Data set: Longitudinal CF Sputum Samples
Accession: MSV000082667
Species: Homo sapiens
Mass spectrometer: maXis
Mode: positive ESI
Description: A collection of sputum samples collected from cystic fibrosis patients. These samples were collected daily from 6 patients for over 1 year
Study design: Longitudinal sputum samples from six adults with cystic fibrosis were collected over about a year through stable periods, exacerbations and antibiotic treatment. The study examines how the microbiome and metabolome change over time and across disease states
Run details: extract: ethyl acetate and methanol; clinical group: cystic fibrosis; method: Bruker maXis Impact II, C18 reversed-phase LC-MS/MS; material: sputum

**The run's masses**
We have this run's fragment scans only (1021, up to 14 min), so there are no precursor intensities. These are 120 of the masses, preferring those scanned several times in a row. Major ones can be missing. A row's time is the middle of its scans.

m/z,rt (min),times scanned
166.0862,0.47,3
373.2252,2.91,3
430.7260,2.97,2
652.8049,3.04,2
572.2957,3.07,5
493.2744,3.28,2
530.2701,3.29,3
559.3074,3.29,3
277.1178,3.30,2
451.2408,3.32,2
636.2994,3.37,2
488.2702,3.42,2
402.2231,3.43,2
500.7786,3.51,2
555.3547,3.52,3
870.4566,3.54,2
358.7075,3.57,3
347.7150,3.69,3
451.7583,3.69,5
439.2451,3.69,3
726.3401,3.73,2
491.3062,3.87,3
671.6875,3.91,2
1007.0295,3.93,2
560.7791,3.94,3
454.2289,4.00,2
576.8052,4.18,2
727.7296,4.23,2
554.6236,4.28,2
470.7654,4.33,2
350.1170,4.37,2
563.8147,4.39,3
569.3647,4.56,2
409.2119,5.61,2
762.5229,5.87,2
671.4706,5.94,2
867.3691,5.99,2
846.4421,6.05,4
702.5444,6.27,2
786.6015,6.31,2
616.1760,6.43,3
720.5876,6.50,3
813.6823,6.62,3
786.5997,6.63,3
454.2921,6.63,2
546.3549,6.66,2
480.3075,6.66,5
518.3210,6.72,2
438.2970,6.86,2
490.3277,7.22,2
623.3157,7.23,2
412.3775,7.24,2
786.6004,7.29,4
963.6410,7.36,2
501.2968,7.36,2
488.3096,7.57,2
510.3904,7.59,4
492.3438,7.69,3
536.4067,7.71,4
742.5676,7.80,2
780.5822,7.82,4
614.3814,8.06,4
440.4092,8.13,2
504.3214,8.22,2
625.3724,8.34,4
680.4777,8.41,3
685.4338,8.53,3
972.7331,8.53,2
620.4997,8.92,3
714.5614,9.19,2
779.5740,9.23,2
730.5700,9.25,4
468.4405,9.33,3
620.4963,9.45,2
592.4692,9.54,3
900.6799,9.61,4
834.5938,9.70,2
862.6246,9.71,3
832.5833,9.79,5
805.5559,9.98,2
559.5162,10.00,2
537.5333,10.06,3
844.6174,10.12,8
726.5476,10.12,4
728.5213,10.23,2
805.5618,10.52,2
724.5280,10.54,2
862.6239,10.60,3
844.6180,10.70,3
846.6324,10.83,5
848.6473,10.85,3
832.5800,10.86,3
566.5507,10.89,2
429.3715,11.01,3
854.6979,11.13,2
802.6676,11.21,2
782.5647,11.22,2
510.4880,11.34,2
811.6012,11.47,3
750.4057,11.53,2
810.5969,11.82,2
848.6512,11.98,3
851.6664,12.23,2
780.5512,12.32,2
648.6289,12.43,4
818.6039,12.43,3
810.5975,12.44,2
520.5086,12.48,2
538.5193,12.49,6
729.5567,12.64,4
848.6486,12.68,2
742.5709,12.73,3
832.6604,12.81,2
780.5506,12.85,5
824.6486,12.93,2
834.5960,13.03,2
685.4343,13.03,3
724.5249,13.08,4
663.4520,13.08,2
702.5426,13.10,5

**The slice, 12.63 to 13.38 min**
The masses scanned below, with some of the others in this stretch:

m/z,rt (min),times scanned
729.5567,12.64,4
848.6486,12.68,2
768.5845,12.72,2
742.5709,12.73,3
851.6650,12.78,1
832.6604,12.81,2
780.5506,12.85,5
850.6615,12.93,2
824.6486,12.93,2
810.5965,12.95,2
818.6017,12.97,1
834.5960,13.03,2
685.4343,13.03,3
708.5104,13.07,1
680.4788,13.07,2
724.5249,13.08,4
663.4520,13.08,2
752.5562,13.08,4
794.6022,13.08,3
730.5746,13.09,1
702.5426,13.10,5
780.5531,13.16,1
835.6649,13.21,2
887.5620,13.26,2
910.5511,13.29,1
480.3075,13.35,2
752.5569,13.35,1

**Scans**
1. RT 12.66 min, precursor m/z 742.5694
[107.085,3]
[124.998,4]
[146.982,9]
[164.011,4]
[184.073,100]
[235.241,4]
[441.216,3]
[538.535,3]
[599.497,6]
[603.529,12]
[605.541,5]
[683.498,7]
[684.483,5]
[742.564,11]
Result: A weak lead: PC O-34:3, C42H80NO7P, [M+H]+. (p = 0.58).
Assigned peaks: m/z 683.498 C39H72O7P+ (C3H9N lost)

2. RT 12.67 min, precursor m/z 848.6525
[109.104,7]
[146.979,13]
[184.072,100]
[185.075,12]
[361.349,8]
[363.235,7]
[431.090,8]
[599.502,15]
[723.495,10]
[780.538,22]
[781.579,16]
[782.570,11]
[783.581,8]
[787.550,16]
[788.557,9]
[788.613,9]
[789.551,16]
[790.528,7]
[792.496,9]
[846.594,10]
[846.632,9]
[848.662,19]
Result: Probably PC O-42:6, C50H90NO7P, as [M+H]+.

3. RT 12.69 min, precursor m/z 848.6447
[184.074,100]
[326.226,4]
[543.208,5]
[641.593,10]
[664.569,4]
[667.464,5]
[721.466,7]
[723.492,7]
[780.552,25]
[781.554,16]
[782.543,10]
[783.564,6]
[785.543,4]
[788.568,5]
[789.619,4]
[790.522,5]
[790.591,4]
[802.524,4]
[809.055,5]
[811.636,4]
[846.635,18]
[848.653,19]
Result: Tentative composition C48H92NNaO7P+. This scan alone may not settle the call. (p = 0.78).
Assigned peaks: m/z 789.619 C48H86O6P+; m/z 848.653 C48H92NNaO7P+ precursor

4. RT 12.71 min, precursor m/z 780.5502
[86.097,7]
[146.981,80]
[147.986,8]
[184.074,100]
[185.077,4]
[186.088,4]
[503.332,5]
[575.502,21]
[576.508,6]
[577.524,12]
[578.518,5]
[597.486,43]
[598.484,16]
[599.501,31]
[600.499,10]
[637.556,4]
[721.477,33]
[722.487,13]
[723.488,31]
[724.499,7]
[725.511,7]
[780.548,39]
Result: Tentative composition C42H80NNaO8P+. (p = 0.62). Likely class: Glycerophospholipids.
Assigned peaks: m/z 86.097 C5H12N+; m/z 146.981 C2H5NaO4P+; m/z 577.524 C40H67NO+•; m/z 721.477 C39H71NaO8P+ (C3H9N lost); m/z 722.487 C39H72NaO8P+•; m/z 723.488 C39H73NaO8P+ (C3H7N lost); m/z 780.548 C42H80NNaO8P+ precursor

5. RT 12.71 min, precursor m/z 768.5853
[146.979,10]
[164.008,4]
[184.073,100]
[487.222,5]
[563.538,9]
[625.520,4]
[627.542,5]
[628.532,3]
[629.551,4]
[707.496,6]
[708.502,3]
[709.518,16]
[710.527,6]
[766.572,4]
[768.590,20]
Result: Tentative composition C44H83NO7P+. This scan alone may not settle the call. (p = 0.71).
Assigned peaks: m/z 563.538 C37H71O3+; m/z 625.520 C41H69O4+; m/z 629.551 C41H73O4+; m/z 709.518 C41H74O7P+ (C3H9N lost); m/z 768.590 C44H83NO7P+ precursor

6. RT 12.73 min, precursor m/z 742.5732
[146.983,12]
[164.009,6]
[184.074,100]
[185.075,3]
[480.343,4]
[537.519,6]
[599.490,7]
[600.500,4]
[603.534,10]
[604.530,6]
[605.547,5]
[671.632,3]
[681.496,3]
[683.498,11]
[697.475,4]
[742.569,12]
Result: Probably PC O-34:3, C42H80NO7P, as [M+H]+. (p = 0.73).
Assigned peaks: m/z 480.343 C24H51NO6P+; m/z 603.534 C39H71O4+; m/z 604.530 C38H70NO4+; m/z 605.547 C39H73O4+; m/z 683.498 C39H72O7P+ (C3H9N lost); m/z 742.569 C42H81NO7P+ precursor

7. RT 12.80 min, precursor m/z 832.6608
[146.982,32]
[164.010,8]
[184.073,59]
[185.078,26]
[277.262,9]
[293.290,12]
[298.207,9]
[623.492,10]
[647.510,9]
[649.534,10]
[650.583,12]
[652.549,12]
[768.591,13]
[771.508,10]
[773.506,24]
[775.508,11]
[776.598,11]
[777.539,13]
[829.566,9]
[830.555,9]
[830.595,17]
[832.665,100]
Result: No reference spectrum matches. Formula: undetermined. Mass differences fit C4H8 to 776.598.

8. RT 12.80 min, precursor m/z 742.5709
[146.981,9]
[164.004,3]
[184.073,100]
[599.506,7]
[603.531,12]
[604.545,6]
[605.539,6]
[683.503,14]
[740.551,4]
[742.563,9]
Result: Likely formula C42H80NO7P ([M+H]+, ion C42H81NO7P+). This scan alone may not settle the call. (p = 0.87).
Assigned peaks: m/z 603.531 C39H71O4+; m/z 604.545 C35H75NO4P+; m/z 683.503 C39H72O7P+ (C3H9N lost)

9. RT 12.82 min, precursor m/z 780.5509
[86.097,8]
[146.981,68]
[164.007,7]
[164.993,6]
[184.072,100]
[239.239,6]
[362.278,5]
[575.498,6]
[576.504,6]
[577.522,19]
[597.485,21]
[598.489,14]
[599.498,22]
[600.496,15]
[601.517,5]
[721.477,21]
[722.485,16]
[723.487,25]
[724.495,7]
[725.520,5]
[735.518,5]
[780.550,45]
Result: Tentative composition C42H80NNaO8P+. (p = 0.62).
Assigned peaks: m/z 146.981 C2H5NaO4P+; m/z 164.993 C2H7NaO5P+; m/z 575.498 C35H68NaO4+; m/z 577.522 C40H67NO+•; m/z 598.489 C33H70NNaO4P+; m/z 599.498 C37H68NaO4+; m/z 721.477 C39H71NaO8P+ (C3H9N lost); m/z 722.485 C39H72NaO8P+•; m/z 780.550 C42H80NNaO8P+ precursor

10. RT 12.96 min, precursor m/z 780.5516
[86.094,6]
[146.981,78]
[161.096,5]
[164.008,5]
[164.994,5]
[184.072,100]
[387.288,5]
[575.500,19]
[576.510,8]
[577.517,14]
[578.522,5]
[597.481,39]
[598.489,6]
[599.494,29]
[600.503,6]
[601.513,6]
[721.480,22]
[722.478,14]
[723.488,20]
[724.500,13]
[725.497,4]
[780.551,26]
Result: Tentative composition C42H80NNaO8P+. (p = 0.62).
Assigned peaks: m/z 146.981 C2H5NaO4P+; m/z 161.096 C11H13O+; m/z 164.008 C2H8NNaO4P+; m/z 721.480 C39H71NaO8P+ (C3H9N lost); m/z 780.551 C42H80NNaO8P+ precursor

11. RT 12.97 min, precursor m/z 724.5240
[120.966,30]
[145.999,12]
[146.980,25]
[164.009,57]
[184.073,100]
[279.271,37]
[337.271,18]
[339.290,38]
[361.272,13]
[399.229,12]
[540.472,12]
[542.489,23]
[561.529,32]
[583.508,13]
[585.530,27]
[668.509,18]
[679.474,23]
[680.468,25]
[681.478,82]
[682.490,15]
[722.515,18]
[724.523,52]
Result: Composition C41H75NO7P+; not identified further. This scan alone may not settle the call.

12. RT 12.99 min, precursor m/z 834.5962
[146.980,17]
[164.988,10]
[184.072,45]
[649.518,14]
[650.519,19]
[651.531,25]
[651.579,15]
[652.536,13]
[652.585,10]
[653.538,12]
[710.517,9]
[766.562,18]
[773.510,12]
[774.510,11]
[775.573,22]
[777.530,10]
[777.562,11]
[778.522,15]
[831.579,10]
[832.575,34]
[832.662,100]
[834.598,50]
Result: Tentative composition C48H85NO8P+.

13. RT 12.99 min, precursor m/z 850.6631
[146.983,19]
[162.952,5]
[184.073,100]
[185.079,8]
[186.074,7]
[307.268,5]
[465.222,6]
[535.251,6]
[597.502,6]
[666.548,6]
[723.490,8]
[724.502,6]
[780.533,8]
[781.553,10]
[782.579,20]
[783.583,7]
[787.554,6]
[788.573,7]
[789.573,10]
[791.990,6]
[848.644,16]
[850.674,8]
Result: Probably PC O-42:5, C50H92NO7P, as [M+H]+. (p = 0.75)

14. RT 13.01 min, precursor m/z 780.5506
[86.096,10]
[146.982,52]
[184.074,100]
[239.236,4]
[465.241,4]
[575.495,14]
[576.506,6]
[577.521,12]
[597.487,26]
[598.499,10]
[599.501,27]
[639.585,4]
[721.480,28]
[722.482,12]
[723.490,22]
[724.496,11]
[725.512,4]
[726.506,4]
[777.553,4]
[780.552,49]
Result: Tentative composition C42H80NNaO8P+. (p = 0.62).
Assigned peaks: m/z 86.096 C5H12N+; m/z 146.982 C2H5NaO4P+; m/z 639.585 C40H80O3P+; m/z 721.480 C39H71NaO8P+ (C3H9N lost); m/z 723.490 C39H73NaO8P+ (C3H7N lost); m/z 780.552 C42H80NNaO8P+ precursor

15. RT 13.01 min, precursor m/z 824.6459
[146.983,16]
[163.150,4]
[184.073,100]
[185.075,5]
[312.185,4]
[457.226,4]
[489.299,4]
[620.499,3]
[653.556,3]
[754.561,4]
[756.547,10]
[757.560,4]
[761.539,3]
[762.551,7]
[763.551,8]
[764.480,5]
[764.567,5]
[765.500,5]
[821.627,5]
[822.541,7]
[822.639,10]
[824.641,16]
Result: Probably PC O-40:4, C48H90NO7P, as [M+H]+. This scan alone may not settle the call. (p = 0.77).
Assigned peaks: m/z 489.299 C25H46O7P+

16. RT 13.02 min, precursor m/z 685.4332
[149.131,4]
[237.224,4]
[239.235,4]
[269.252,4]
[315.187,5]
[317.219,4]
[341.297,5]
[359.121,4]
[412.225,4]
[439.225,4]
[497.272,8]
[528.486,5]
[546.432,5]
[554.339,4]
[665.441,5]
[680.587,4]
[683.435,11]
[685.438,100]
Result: Tentative composition C42H63NaO4P+. This scan alone may not settle the call.

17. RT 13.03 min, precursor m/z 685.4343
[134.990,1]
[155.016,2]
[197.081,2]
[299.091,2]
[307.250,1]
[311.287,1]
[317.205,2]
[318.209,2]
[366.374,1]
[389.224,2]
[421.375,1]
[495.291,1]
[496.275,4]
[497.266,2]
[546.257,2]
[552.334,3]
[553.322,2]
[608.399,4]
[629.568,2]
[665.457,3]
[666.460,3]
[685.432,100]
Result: Tentative composition C42H63NaO4P+. This ion alone may not settle the call.

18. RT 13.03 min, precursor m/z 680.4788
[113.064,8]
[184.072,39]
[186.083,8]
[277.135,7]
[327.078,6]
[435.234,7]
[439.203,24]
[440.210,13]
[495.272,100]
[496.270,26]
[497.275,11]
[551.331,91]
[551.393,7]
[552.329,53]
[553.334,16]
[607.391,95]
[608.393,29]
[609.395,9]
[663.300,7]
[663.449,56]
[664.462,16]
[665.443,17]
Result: Tentative composition C42H67NO4P+. This scan alone may not settle the call.

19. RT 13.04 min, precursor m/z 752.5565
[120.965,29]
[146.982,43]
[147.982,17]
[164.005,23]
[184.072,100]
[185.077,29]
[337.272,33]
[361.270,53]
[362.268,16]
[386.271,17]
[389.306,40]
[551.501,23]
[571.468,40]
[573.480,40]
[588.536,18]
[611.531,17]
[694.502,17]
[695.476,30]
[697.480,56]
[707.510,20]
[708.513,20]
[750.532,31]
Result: Tentative composition C41H80NNaO7P+. This ion alone may not settle the call. (p = 0.86).
Assigned peaks: m/z 146.982 C2H5NaO4P+; m/z 361.270 C21H38NaO3+; m/z 571.468 C35H64NaO4+

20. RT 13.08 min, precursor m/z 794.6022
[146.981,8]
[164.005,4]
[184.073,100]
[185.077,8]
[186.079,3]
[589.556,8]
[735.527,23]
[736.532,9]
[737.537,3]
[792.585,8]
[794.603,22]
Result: A weak lead: PC O-38:5, C46H84NO7P, [M+H]+. This scan alone may not settle the call. (p = 0.68).
Assigned peaks: m/z 589.556 C39H73O3+; m/z 735.527 C43H76O7P+ (C3H9N lost); m/z 794.603 C46H85NO7P+ precursor

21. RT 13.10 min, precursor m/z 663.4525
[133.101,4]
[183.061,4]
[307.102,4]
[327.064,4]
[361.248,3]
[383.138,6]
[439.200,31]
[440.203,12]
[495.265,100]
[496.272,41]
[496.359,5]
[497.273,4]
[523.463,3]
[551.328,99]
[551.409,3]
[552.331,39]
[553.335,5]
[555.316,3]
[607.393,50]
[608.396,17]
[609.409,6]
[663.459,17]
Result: [M+H]+, C42H63O4P, CC(C)(C)c1ccc(OP(=O)(Oc2ccc(C(C)(C)C)cc2C(C)(C)C)Oc2ccc(C(C)(C)C)cc2C(C)(C)C)c(C(C)(C)C)c1, Tris(2,4-di-tert-butylphenyl)phosphate [level 2].
Assigned peaks: m/z 383.138 C22H24O4P+; m/z 495.265 C30H40O4P+; m/z 551.328 C34H48O4P+; m/z 607.393 C38H56O4P+ (C4H8 lost); m/z 663.459 C42H64O4P+ precursor

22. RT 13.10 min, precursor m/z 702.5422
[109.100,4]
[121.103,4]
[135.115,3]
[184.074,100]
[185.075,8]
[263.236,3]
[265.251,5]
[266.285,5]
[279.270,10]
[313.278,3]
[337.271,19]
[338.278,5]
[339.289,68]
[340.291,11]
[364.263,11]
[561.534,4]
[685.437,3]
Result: Composition C39H77NO7P+; not identified further. This scan alone may not settle the call. (p = 0.94).
Assigned peaks: m/z 265.251 C18H33O+; m/z 266.285 C18H36N+; m/z 339.289 C21H39O3+; m/z 364.263 C25H34NO+; m/z 561.534 C34H74O3P+

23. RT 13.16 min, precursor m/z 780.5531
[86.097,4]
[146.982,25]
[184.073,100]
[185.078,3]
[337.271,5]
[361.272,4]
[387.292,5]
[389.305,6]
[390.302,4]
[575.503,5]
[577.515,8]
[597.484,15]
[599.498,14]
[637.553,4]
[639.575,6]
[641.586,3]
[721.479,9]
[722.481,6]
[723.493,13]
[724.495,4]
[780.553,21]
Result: Tentative composition C42H80NNaO8P+. (p = 0.62).
Assigned peaks: m/z 146.982 C2H5NaO4P+; m/z 389.305 C25H41O3+; m/z 599.498 C37H68NaO4+; m/z 721.479 C39H71NaO8P+ (C3H9N lost); m/z 723.493 C39H73NaO8P+ (C3H7N lost); m/z 780.553 C42H80NNaO8P+ precursor

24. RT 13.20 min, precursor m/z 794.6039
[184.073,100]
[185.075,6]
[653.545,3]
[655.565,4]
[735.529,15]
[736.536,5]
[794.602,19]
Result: A weak lead: PC O-38:5, C46H84NO7P, [M+H]+. This scan alone may not settle the call. (p = 0.63).
Assigned peaks: m/z 735.529 C43H76O7P+ (C3H9N lost); m/z 794.602 C46H85NO7P+ precursor

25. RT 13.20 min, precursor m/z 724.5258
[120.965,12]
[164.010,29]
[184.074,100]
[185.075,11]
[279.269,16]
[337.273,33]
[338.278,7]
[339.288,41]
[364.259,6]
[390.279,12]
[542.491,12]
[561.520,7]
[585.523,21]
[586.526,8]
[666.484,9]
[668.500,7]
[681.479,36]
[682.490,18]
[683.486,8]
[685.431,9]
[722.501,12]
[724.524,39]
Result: Composition C41H75NO7P+; not identified further. (p = 0.95). Likely class: Glycerophospholipids. This scan alone may not settle the call.
Assigned peaks: m/z 164.010 C4H7NO4P+; m/z 279.269 C19H35O+; m/z 337.273 C21H37O3+; m/z 339.288 C21H39O3+; m/z 364.259 C18H39NO4P+; m/z 390.279 C27H36NO+; m/z 542.491 C36H64NO2+; m/z 561.520 C37H69O3+; m/z 585.523 C39H69O3+; m/z 666.484 C38H69NO6P+ (C3H6O lost); m/z 668.500 C38H71NO6P+ (C3H4O lost); m/z 682.490 C39H71O7P+•; m/z 724.524 C41H75NO7P+ precursor

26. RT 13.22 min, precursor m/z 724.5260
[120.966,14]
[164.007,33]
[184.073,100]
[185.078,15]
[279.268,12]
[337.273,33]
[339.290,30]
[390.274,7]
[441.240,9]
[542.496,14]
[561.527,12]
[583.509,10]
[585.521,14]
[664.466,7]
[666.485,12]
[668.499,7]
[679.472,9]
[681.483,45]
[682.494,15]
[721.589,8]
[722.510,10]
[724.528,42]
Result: Composition C41H75NO7P+; not identified further. This scan alone may not settle the call. (p = 0.97).
Assigned peaks: m/z 279.268 C19H35O+; m/z 337.273 C21H37O3+; m/z 339.290 C21H39O3+; m/z 390.274 C20H41NO4P+; m/z 441.240 C23H38O6P+; m/z 583.509 C39H67O3+; m/z 585.521 C39H69O3+; m/z 664.466 C38H67NO6P+ (C3H8O lost); m/z 666.485 C38H69NO6P+ (C3H6O lost); m/z 668.499 C38H71NO6P+ (C3H4O lost); m/z 679.472 C39H68O7P+ (C2H7N lost); m/z 681.483 C39H70O7P+ (C2H5N lost); m/z 682.494 C39H71O7P+•; m/z 724.528 C41H75NO7P+ precursor

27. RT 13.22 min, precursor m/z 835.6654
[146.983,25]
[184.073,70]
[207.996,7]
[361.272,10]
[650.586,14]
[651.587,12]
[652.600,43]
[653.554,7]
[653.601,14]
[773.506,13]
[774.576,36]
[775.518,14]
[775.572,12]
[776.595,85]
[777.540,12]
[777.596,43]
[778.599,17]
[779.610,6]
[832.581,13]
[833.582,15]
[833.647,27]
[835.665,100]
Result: Likely formula C47H93N2O6P ([M+Na]+, ion C47H93N2NaO6P+). (p = 0.90).
Assigned peaks: m/z 146.983 C4H4O4P+; m/z 776.595 C44H84NNaO6P+ (C3H9N lost); m/z 835.665 C47H93N2NaO6P+ precursor

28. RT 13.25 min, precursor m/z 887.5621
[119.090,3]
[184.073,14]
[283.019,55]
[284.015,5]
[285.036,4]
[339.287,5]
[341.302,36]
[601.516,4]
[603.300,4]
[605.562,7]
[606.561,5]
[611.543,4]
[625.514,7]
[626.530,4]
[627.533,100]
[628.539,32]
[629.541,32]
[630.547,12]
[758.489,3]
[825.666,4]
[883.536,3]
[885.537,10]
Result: A weak lead: PI 38:4, C47H83O13P, [M+H]+. This scan alone may not settle the call. (p = 0.69).
Assigned peaks: m/z 285.036 C8H14O9P+; m/z 339.287 C21H39O3+; m/z 627.533 C41H71O4+

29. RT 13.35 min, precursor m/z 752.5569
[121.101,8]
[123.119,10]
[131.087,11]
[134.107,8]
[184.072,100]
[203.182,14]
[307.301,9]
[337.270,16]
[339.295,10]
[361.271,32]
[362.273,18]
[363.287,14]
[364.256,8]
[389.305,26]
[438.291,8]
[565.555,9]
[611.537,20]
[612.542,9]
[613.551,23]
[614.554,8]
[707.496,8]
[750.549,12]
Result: Tentative composition C43H79NO7P+. (p = 0.87). Likely class: Glycerophospholipids.
Assigned peaks: m/z 121.101 C9H13+; m/z 361.271 C23H37O3+; m/z 363.287 C23H39O3+; m/z 389.305 C25H41O3+; m/z 565.555 C37H73O3+; m/z 611.537 C41H71O3+; m/z 613.551 C41H73O3+; m/z 707.496 C41H72O7P+ (C2H7N lost)

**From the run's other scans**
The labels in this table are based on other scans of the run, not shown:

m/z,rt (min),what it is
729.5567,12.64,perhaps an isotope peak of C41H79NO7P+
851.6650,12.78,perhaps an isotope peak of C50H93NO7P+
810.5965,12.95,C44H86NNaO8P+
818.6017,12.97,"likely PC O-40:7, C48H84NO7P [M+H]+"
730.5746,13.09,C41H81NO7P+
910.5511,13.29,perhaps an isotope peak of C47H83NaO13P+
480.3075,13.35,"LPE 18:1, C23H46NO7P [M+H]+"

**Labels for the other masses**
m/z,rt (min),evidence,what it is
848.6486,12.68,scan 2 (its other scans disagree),"likely PC O-42:6, C50H90NO7P [M+H]+"
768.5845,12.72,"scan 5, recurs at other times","tentatively C44H83NO7P+ (perhaps background, or a peak's tail)"
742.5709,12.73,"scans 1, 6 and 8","likely PC O-34:3, C42H80NO7P [M+H]+"
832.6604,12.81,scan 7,not assigned
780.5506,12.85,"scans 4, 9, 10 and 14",tentatively C42H80NNaO8P+
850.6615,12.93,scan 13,"likely PC O-42:5, C50H92NO7P [M+H]+"
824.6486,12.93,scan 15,"likely PC O-40:4, C48H90NO7P [M+H]+"
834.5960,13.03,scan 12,tentatively C48H85NO8P+
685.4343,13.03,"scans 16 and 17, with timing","probably [M+Na]+ of the molecule that gives 663.4520 (putatively Tris(2,4-di-tert-butylphenyl)phosphate), usually a lab contaminant"
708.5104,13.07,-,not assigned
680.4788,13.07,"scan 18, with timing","probably [M+NH4]+ of the molecule that gives 663.4520 (putatively Tris(2,4-di-tert-butylphenyl)phosphate), usually a lab contaminant"
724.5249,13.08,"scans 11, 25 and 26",probably C41H75NO7P+
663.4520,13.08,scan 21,"putatively Tris(2,4-di-tert-butylphenyl)phosphate, C42H63O4P [M+H]+, usually a lab contaminant"
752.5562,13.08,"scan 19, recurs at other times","tentatively C41H80NNaO7P+ (perhaps background, or a peak's tail)"
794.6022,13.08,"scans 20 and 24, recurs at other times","tentatively PC O-38:5, C46H84NO7P [M+H]+ (perhaps background, or a peak's tail)"
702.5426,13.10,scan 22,probably C39H77NO7P+
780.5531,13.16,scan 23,tentatively C42H80NNaO8P+
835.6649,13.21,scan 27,probably C47H93N2O6P [M+Na]+
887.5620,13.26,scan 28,"tentatively PI 38:4, C47H83O13P [M+H]+"
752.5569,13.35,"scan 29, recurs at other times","tentatively C43H79NO7P+ (perhaps background, or a peak's tail)"

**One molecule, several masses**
- At 13.08 min, 3 masses probably come from one molecule, putatively Tris(2,4-di-tert-butylphenyl)phosphate (C42H63O4P), usually a lab contaminant: 663.4520 [M+H]+, 685.4343 [M+Na]+ and 680.4788 [M+NH4]+.